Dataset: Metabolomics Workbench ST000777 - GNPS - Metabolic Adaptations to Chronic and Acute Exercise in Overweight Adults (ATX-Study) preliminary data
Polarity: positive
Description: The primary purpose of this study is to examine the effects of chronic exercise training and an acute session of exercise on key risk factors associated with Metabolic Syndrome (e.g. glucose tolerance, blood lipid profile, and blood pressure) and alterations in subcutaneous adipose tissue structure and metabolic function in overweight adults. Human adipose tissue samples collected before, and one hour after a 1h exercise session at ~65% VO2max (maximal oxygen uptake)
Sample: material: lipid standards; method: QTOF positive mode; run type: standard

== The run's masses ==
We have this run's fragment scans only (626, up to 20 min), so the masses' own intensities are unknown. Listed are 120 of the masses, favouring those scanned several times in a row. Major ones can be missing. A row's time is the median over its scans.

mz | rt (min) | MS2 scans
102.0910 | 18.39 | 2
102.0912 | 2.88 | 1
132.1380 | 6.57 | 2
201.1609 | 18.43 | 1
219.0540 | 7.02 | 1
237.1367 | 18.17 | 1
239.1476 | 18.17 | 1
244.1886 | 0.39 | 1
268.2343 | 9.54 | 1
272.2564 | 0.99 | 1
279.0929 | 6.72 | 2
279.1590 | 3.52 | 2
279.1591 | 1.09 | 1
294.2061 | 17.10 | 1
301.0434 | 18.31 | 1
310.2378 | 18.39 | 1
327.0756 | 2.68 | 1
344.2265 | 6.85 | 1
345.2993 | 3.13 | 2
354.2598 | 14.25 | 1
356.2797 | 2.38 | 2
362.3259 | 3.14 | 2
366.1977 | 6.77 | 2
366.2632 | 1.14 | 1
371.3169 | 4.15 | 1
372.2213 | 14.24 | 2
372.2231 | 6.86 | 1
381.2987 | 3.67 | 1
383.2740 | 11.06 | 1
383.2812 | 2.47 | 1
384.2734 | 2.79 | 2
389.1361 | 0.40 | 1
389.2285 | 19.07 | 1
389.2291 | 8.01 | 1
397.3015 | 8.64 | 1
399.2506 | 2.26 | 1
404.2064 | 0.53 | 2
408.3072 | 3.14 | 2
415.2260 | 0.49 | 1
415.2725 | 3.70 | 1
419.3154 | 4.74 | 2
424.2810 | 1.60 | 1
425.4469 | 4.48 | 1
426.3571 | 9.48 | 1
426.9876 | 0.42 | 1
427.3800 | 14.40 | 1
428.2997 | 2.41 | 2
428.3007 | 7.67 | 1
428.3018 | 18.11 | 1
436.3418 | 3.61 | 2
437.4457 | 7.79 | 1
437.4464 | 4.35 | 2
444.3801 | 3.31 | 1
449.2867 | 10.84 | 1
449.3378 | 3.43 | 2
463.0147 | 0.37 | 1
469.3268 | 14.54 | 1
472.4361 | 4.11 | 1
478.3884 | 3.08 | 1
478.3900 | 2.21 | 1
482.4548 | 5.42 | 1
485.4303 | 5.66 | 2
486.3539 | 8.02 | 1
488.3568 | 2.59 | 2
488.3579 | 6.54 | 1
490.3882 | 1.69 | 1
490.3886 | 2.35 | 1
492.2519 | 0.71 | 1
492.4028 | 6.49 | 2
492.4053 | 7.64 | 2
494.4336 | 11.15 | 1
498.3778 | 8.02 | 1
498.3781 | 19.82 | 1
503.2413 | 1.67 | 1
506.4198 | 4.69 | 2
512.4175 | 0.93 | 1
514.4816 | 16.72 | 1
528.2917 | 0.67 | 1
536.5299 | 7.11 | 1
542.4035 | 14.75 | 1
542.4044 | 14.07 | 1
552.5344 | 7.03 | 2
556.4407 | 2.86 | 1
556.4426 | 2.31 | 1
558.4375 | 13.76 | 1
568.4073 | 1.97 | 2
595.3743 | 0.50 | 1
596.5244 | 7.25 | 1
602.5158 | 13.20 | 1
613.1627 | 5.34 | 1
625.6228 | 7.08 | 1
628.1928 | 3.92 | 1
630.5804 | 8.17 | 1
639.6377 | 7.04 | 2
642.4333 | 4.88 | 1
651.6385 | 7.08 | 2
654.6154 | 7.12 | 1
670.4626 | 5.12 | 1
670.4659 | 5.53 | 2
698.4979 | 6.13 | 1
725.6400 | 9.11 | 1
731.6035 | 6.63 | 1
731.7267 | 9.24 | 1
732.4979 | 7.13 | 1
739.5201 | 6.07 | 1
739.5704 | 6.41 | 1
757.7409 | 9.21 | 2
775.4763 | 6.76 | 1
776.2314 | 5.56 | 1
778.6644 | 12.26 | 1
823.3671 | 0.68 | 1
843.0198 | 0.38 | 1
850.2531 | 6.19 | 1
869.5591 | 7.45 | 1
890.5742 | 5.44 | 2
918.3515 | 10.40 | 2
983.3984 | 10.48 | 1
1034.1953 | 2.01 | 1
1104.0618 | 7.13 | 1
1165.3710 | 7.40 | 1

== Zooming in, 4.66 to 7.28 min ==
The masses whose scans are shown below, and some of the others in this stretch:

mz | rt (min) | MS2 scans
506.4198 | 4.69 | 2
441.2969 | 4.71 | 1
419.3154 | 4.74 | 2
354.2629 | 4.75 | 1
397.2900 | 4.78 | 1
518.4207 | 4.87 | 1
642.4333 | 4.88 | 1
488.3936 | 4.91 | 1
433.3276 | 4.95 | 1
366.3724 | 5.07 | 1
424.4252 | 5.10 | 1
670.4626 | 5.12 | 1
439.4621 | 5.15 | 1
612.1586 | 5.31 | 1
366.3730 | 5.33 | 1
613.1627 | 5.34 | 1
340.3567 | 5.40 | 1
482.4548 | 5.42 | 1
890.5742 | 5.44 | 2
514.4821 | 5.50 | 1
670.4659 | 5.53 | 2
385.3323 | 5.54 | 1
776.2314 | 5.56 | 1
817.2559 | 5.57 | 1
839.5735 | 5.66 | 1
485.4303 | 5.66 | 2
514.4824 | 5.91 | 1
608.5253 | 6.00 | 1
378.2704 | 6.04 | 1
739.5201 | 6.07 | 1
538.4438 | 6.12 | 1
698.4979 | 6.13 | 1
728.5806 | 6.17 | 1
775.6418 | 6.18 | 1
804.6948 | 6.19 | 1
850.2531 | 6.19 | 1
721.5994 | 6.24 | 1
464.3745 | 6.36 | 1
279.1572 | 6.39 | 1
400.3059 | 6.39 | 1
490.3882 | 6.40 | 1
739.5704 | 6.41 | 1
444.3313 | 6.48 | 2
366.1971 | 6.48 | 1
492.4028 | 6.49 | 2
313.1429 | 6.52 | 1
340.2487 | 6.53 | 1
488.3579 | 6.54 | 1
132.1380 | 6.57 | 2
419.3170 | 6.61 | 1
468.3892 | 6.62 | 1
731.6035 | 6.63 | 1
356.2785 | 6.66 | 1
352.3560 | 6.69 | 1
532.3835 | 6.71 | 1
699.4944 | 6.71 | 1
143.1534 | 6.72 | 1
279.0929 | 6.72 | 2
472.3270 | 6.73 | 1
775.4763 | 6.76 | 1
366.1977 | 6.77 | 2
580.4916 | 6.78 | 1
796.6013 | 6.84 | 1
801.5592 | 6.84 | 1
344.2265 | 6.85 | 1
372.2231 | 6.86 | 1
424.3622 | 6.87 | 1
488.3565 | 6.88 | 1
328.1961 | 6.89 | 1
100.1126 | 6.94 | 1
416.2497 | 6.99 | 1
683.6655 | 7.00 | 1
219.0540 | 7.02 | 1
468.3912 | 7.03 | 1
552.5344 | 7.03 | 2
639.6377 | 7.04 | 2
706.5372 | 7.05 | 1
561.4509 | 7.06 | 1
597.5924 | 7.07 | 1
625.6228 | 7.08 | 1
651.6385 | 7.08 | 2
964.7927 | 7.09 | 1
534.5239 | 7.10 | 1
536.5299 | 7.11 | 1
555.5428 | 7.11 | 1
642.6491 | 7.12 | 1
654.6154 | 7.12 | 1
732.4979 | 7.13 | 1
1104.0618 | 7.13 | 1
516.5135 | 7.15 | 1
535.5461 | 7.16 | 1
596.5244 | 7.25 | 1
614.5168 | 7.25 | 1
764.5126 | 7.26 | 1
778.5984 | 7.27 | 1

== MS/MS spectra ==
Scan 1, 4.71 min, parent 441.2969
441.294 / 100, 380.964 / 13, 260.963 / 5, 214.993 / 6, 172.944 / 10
Tentative composition C26H42NaO4+. Another ion of the same compound would help confirm this.

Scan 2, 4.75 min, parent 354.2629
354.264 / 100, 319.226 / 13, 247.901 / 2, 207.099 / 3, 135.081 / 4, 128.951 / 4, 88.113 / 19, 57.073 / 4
Tentative formulas, best first: C20H36NO4+ 0.59. If C20H36NO4+: assigned product ions: 319.226 C20H31O3+, 135.081 C9H11O+, 88.113 C5H14N+. Losses from the precursor: H2O + NH3 to 319.226.

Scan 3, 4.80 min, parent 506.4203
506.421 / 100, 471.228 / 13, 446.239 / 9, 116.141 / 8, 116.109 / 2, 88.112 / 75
Tentative formulas, best first: C31H56NO4+ 0.11. By mass alone: 88.112 C5H14N+.

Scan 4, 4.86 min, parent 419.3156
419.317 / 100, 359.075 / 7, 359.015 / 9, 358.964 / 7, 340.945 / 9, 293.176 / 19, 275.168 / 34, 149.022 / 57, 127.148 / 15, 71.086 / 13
Tentative composition C26H43O4+. Another ion of the same compound would help confirm this.

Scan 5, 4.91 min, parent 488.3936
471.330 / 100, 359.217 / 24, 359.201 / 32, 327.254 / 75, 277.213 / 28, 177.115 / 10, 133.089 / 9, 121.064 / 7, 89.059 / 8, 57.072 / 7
The ion is C27H54NO6+.

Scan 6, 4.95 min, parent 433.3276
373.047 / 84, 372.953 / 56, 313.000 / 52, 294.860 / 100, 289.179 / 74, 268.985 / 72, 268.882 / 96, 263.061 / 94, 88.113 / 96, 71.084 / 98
By mass alone: 88.113 C5H14N+, 71.084 C5H11+.

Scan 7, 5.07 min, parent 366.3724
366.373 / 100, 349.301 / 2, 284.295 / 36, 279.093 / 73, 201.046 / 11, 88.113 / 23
The ion is C24H48NO+.

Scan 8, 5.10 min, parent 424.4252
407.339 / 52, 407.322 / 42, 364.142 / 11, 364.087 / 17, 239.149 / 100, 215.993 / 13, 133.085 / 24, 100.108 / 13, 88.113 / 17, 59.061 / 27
By mass alone: 88.113 C5H14N+, 59.061 C2H7N2+.

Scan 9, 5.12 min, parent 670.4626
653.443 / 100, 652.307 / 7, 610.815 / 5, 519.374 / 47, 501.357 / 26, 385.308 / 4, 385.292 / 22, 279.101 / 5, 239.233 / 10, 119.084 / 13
Tentative composition C40H64NO7+. Estimated probability 0.62.
Peaks: 279.101 C18H15O3+ | 385.308 C26H41O2+ | 501.357 C31H49O5+ | 653.443 C40H61O7+ (loss of NH3)

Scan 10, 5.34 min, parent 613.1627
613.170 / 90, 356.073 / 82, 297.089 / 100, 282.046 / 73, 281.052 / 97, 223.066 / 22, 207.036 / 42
Reads as siloxane background ion. Estimated probability 0.95.

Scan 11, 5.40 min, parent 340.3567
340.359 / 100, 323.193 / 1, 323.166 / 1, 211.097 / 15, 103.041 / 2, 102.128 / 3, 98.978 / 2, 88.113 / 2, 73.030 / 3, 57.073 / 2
Tentative composition C22H46NO+. This spectrum alone may not be enough to confirm it.

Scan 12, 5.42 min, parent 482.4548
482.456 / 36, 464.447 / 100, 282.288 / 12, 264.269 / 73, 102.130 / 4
Tentatively the lipid Cer 30:1;O2 (C30H59NO3, [M+H]+). Estimated probability 0.67.
Peaks: 264.269 C18H34N+ | 464.447 C30H58NO2+ (loss of H2O) | 482.456 precursor

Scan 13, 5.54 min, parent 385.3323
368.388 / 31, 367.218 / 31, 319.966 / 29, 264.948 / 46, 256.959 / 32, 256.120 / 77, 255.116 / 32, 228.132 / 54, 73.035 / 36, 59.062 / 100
No annotation.

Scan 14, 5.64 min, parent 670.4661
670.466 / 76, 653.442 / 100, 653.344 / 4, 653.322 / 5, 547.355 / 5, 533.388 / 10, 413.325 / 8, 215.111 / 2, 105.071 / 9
[M+NH4]+ of C40H60O7; a weak lead is CCCCCCCCCCCCCCCCCC(=O)OCC(O)C1OC(c2ccc(C)cc2)OC2COC(c3ccc(C)cc3)OC21 or something close to it. Estimated probability 0.59.
Peaks: 105.071 C8H9+ | 413.325 C24H45O5+ | 653.442 C40H61O7+ (loss of NH3) | 670.466 precursor

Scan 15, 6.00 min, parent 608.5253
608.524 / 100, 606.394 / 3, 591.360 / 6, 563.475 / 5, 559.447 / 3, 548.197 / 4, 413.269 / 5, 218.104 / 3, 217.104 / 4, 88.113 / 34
Tentative composition C37H70NO5+. Estimated probability 0.51.
Peaks: 88.113 C5H14N+ | 218.104 C9H16NO5+ | 608.524 precursor

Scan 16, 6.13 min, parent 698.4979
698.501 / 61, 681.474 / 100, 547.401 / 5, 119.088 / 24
Tentative composition C42H68NO7+. Estimated probability 0.58.
Peaks: 547.401 C33H55O6+ | 681.474 C42H65O7+ (loss of NH3) | 698.501 precursor
Chance of each structure for C42H64O7 [M+NH4]+: CCCCCCCCCCCCCCCCCC(=O)OCC(O)C1OC(c2ccc(C)c(C)c2)OC2COC(c3ccc(C)c(C)c3)OC21, p=0.14 | none of these, p=0.86

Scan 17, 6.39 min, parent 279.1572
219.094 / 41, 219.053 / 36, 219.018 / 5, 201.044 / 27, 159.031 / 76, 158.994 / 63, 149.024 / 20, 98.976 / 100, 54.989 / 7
Reads as calcium adduct ion (CaC10H27N2O4+). Estimated probability 0.73.

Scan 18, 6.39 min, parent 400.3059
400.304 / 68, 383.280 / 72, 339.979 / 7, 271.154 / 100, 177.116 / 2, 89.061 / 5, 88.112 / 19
[M+NH4]+ of C22H38O5; a weak lead is Triton X-45(n=4), CC(C)(C)CC(C)(C)c1ccc(OCCOCCOCCOCCO)cc1 or something close to it. Estimated probability 0.52.
Peaks: 271.154 C14H23O5+ | 383.280 C22H39O5+ (loss of NH3) | 400.304 precursor
Chance of each structure for C22H38O5 [M+NH4]+: Triton X-45(n=4), CC(C)(C)CC(C)(C)c1ccc(OCCOCCOCCOCCO)cc1, p=0.38 | none of these, p=0.62

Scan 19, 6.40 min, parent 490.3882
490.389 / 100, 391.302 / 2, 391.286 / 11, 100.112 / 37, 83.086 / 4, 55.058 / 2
C30H52NO4+; most likely C30H51NO4 as [M+H]+. No structure assigned. Estimated probability 0.87.
Peaks: 83.086 C6H11+ | 100.112 C6H14N+ | 391.286 C24H39O4+ (loss of C6H13N) | 391.302 C28H39O+ | 490.389 precursor

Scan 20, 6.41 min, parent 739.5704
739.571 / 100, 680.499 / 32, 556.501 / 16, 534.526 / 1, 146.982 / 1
C40H81N2NaO6P+; most likely C40H81N2O6P as [M+Na]+. No structure assigned. Estimated probability 0.89. Class: Sphingolipids.
Peaks: 680.499 C37H72NNaO6P+ (loss of C3H9N) | 739.571 precursor

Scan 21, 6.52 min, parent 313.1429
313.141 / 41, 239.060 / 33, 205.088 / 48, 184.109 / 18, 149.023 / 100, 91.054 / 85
[M+H]+ of C19H20O4; probably Benzyl butyl phthalate, CCCCOC(=O)c1ccccc1C(=O)OCc1ccccc1 or a near isomer. Estimated probability 0.79. Class: Benzene and substituted derivatives.
Peaks: 91.054 C7H7+ | 149.023 C8H5O3+ | 313.141 precursor
Chance of each structure for C19H20O4 [M+H]+: Benzyl butyl phthalate, CCCCOC(=O)c1ccccc1C(=O)OCc1ccccc1, p=0.44 | none of these, p=0.56

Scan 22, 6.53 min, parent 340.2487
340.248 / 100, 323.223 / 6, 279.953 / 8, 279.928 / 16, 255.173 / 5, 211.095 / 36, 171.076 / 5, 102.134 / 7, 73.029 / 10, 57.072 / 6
Tentative composition C19H34NO4+. A better scan would help confirm this. Estimated probability 0.59.
Peaks: 73.029 C3H5O2+ | 211.095 C11H15O4+ | 255.173 C18H23O+ | 323.223 C19H31O4+ (loss of NH3) | 340.248 precursor

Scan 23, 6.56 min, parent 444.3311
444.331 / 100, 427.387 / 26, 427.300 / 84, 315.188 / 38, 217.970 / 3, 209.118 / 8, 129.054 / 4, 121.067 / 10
The ion is C24H46NO6+. A better scan would help confirm this.

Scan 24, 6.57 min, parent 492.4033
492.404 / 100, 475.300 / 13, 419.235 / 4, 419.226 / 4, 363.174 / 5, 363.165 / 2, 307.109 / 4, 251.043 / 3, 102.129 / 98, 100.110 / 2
Tentative formulas, best first: C30H54NO4+ 0.17. By mass alone: 102.129 C6H16N+.

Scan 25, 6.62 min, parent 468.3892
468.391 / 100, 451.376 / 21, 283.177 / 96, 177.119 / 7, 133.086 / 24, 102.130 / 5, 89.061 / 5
C24H54NO7+; most likely C24H50O7 as [M+NH4]+. No structure assigned. Estimated probability 0.92. Class: Organooxygen compounds.
Peaks: 283.177 C12H27O7+ | 468.391 precursor
Chance of each structure for C24H50O7 [M+NH4]+: Hexaethylene glycol monododecyl ether, CCCCCCCCCCCCOCCOCCOCCOCCOCCOCCO, p=0.26 | CCCCCCCCCCC(C)OCCOCCOCCOCCOCCOCCO (in silico), p=0.04 | CCCCCCCC(CCCC)OCCOCCOCCOCCOCCOCCO, p=0.03 | none of these, p=0.67

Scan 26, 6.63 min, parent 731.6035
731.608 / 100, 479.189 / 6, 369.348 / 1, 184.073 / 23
The ion is C41H84N2O6P+. Estimated probability 0.97.
Peaks: 184.073 C5H15NO4P+ | 369.348 C22H45N2O2+ | 731.608 precursor

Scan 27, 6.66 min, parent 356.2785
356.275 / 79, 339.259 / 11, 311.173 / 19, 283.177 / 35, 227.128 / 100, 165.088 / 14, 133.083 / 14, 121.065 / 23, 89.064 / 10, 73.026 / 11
Tentative formulas, best first: C20H38NO4+ 0.36.

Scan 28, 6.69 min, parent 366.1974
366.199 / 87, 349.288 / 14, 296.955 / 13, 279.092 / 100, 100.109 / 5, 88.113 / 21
Tentative formulas, best first: C24H29ClN+ 0.14. By mass alone: 88.113 C5H14N+.

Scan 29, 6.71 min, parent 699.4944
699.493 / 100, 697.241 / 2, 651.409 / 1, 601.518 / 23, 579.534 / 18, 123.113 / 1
Tentative composition C37H73NaO8P+. A better scan would help confirm this. Estimated probability 0.66.
Peaks: 579.534 C35H72NaO4+ | 601.518 C37H70NaO4+ (loss of H3PO4) | 699.493 precursor

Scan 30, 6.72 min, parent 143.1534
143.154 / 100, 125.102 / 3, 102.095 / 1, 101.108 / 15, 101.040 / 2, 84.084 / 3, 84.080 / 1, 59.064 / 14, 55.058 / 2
C8H19N2+; most likely C8H18N2 as [M+H]+. No structure assigned.

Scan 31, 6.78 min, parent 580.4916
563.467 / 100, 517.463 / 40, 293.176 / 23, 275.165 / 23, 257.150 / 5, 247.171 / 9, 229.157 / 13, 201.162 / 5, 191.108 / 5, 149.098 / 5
Tentative formulas, best first: C33H67NNaO5+ 0.13. Losses from the precursor: NH3 to 563.467.

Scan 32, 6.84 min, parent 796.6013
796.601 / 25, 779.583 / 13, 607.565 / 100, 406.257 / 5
Lipid: PG 36:0 (C42H83O10P, [M+NH4]+).
Peaks: 406.257 C23H36NO5+ | 607.565 C39H75O4+ | 779.583 C42H84O10P+ (loss of NH3) | 796.601 precursor

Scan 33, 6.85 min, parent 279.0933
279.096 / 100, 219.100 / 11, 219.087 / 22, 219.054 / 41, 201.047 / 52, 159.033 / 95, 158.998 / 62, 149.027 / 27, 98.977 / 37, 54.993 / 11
Reads as metal adduct ion. Estimated probability 0.62.

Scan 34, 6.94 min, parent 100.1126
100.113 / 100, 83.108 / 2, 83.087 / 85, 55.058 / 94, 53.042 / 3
The ion is C6H14N+.

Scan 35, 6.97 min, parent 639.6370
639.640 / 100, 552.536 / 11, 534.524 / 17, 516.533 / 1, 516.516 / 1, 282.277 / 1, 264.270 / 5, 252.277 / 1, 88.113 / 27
Tentative formulas, best first: C40H83N2O3+ 0.44. By mass alone: 88.113 C5H14N+.

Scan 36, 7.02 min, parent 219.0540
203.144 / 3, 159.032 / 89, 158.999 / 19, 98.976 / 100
Reads as metal adduct ion. Estimated probability 0.60.

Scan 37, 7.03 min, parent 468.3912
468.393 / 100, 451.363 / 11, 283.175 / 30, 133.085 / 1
[M+NH4]+ of C24H50O7; a weak lead is Hexaethylene glycol monododecyl ether, CCCCCCCCCCCCOCCOCCOCCOCCOCCOCCO or something close to it. Estimated probability 0.51. Class: Organooxygen compounds.
Peaks: 283.175 C12H27O7+ | 451.363 C24H51O7+ (loss of NH3) | 468.393 precursor
Chance of each structure for C24H50O7 [M+NH4]+: Hexaethylene glycol monododecyl ether, CCCCCCCCCCCCOCCOCCOCCOCCOCCOCCO, p=0.27 | CCCCCCCCCCC(C)OCCOCCOCCOCCOCCOCCO (in silico), p=0.04 | CCCCCCCC(CCCC)OCCOCCOCCOCCOCCOCCO, p=0.03 | none of these, p=0.66

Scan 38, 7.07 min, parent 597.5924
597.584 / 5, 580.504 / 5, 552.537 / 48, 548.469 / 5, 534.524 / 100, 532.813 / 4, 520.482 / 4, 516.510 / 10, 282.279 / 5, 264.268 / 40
Likely the lipid Cer 37:1;O2 (C37H73NO3, [M+NH4]+). Estimated probability 0.81.
Peaks: 264.268 C18H34N+ | 282.279 C18H36NO+ | 516.510 C35H66NO+ | 534.524 C35H68NO2+ | 552.537 C35H70NO3+ (loss of C2H7N)

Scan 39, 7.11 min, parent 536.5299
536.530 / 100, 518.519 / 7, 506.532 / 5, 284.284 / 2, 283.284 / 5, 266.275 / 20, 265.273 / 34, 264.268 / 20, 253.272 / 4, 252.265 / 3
The ion is C35H68NO2+. The selected precursor is its M+2 isotope peak.

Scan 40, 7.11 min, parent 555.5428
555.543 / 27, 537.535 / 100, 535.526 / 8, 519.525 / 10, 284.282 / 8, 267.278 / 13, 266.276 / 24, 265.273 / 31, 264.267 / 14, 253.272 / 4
Losses from the precursor: H2O to 537.535, 2 H2O to 519.525.

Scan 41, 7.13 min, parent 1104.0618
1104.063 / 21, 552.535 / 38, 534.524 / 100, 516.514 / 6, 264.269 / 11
Tentative composition C70H139N2O6+. Some main peaks are unassigned, so the spectrum may be mixed.

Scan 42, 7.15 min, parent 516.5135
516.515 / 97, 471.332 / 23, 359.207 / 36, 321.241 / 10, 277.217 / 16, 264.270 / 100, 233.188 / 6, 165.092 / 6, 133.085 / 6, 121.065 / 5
Tentatively the lipid Cer 35:1;O2 (C35H69NO3, [M+H-2H2O]+). Another ion of the same compound would help confirm this. Estimated probability 0.56.
Peaks: 121.065 C8H9O+ | 264.270 C18H34N+ | 516.515 precursor

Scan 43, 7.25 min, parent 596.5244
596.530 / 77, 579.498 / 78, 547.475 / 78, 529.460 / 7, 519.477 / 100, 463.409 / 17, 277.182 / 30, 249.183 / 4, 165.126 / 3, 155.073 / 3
Tentative composition C36H70NO5+. Estimated probability 0.62.
Peaks: 277.182 C17H25O3+ | 519.477 C34H63O3+ (loss of C2H7NO2) | 529.460 C35H61O3+ | 547.475 C35H63O4+ | 579.498 C36H67O5+ (loss of NH3) | 596.530 precursor

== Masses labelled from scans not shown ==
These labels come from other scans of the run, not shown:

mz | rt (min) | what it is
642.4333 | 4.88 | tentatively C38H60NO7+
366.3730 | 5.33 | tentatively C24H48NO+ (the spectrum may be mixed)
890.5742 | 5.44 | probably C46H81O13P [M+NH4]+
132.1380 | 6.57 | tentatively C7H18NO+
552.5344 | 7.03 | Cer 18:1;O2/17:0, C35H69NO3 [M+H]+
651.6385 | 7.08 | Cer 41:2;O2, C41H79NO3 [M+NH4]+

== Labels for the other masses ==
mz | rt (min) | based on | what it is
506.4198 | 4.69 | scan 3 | not assigned
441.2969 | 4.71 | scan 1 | tentatively C26H42NaO4+
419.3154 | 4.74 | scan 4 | tentatively C26H43O4+
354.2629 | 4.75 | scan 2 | not assigned
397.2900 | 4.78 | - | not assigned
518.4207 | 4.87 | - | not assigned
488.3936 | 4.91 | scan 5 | probably C27H54NO6+
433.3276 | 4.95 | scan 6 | not assigned
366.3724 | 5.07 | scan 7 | probably C24H48NO+
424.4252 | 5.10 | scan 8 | not assigned
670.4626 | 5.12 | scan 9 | tentatively C40H64NO7+
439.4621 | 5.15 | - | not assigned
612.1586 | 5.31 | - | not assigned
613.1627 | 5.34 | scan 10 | probably a siloxane background ion
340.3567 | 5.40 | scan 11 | tentatively C22H46NO+
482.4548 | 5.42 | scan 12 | tentatively Cer 30:1;O2, C30H59NO3 [M+H]+
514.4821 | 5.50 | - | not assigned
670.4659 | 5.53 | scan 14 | tentatively CCCCCCCCCCCCCCCCCC(=O)OCC(O)C1OC(c2ccc(C)cc2)OC2COC(c3ccc(C)cc3)OC21 or an isomer, C40H60O7 [M+NH4]+, usually a lab contaminant
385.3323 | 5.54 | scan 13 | not assigned
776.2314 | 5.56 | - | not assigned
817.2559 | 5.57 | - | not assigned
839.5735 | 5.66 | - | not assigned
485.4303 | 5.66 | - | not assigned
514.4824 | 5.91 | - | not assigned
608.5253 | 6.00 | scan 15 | tentatively C37H70NO5+
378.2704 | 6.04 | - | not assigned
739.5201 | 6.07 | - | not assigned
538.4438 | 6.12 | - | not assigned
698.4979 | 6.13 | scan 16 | tentatively C42H68NO7+
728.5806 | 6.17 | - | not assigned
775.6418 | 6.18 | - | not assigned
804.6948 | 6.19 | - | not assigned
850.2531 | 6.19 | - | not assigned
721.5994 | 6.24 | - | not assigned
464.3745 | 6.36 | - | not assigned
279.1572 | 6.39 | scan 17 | probably a calcium adduct ion
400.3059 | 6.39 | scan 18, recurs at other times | tentatively Triton X-45(n=4) or an isomer, C22H38O5 [M+NH4]+, usually a lab contaminant (perhaps background, or a peak's tail)
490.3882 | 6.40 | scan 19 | probably C30H51NO4 [M+H]+
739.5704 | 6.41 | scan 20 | probably C40H81N2O6P [M+Na]+
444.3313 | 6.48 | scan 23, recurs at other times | probably C24H46NO6+ (perhaps background, or a peak's tail)
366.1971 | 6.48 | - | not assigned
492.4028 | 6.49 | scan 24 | not assigned
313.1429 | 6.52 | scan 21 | likely Benzyl butyl phthalate or an isomer, C19H20O4 [M+H]+, usually a lab contaminant
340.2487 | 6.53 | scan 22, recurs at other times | tentatively C19H34NO4+ (perhaps background, or a peak's tail)
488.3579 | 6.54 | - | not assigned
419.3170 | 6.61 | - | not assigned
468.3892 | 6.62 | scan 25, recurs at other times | probably C24H50O7 [M+NH4]+ (perhaps background, or a peak's tail)
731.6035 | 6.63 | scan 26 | C41H84N2O6P+
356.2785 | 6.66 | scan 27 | not assigned
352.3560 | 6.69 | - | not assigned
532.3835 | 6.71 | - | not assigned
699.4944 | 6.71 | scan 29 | tentatively C37H73NaO8P+
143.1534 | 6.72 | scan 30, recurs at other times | probably C8H18N2 [M+H]+ (perhaps background, or a peak's tail)
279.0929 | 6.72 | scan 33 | probably a metal adduct ion
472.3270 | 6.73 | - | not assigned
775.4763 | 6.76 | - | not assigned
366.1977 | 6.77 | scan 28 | not assigned
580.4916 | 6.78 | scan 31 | not assigned
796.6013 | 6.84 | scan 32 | PG 36:0 or its isomer BMP, C42H83O10P [M+NH4]+
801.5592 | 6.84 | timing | probably [M+Na]+ of the molecule that gives 796.6013 (PG 36:0 or its isomer BMP)
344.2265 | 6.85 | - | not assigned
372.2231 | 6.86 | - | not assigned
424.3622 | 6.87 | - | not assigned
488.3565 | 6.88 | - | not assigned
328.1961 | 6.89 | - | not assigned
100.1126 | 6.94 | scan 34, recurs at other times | probably C6H14N+ (perhaps background, or a peak's tail)
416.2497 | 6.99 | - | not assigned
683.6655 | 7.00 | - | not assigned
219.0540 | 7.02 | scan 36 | probably a metal adduct ion
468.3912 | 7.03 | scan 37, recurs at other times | tentatively Hexaethylene glycol monododecyl ether or an isomer, C24H50O7 [M+NH4]+, usually a lab contaminant (perhaps background, or a peak's tail)
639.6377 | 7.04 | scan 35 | not assigned
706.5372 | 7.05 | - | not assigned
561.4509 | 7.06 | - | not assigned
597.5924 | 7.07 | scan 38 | likely Cer 37:1;O2, C37H73NO3 [M+NH4]+
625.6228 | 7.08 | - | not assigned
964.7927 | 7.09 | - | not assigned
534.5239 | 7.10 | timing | probably [M+H-H2O]+ of the molecule that gives 552.5344 (Cer 18:1;O2/17:0)
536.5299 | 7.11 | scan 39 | perhaps an isotope peak of C35H68NO2+
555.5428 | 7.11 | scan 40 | not assigned
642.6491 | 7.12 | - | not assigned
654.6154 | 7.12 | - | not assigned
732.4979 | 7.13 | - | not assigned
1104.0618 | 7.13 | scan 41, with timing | probably [2M+H]+ of the molecule that gives 516.5135 (tentatively Cer 35:1;O2)
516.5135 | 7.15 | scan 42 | tentatively Cer 35:1;O2, C35H69NO3 [M+H-2H2O]+
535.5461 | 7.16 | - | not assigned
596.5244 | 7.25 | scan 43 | tentatively C36H70NO5+
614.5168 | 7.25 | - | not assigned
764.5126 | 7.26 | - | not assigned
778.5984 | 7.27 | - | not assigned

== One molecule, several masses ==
- At 6.84 min, 2 masses probably come from one molecule, PG 36:0 or its isomer BMP (C42H83O10P): 796.6013 [M+NH4]+ and 801.5592 [M+Na]+.
- At 7.03 min, 2 masses probably come from one molecule, Cer 18:1;O2/17:0 (C35H69NO3): 552.5344 [M+H]+ and 534.5239 [M+H-H2O]+.
- At 7.15 min, 2 masses probably come from one molecule, tentatively Cer 35:1;O2 (C35H69NO3): 516.5135 [M+H-2H2O]+ and 1104.0618 [2M+H]+.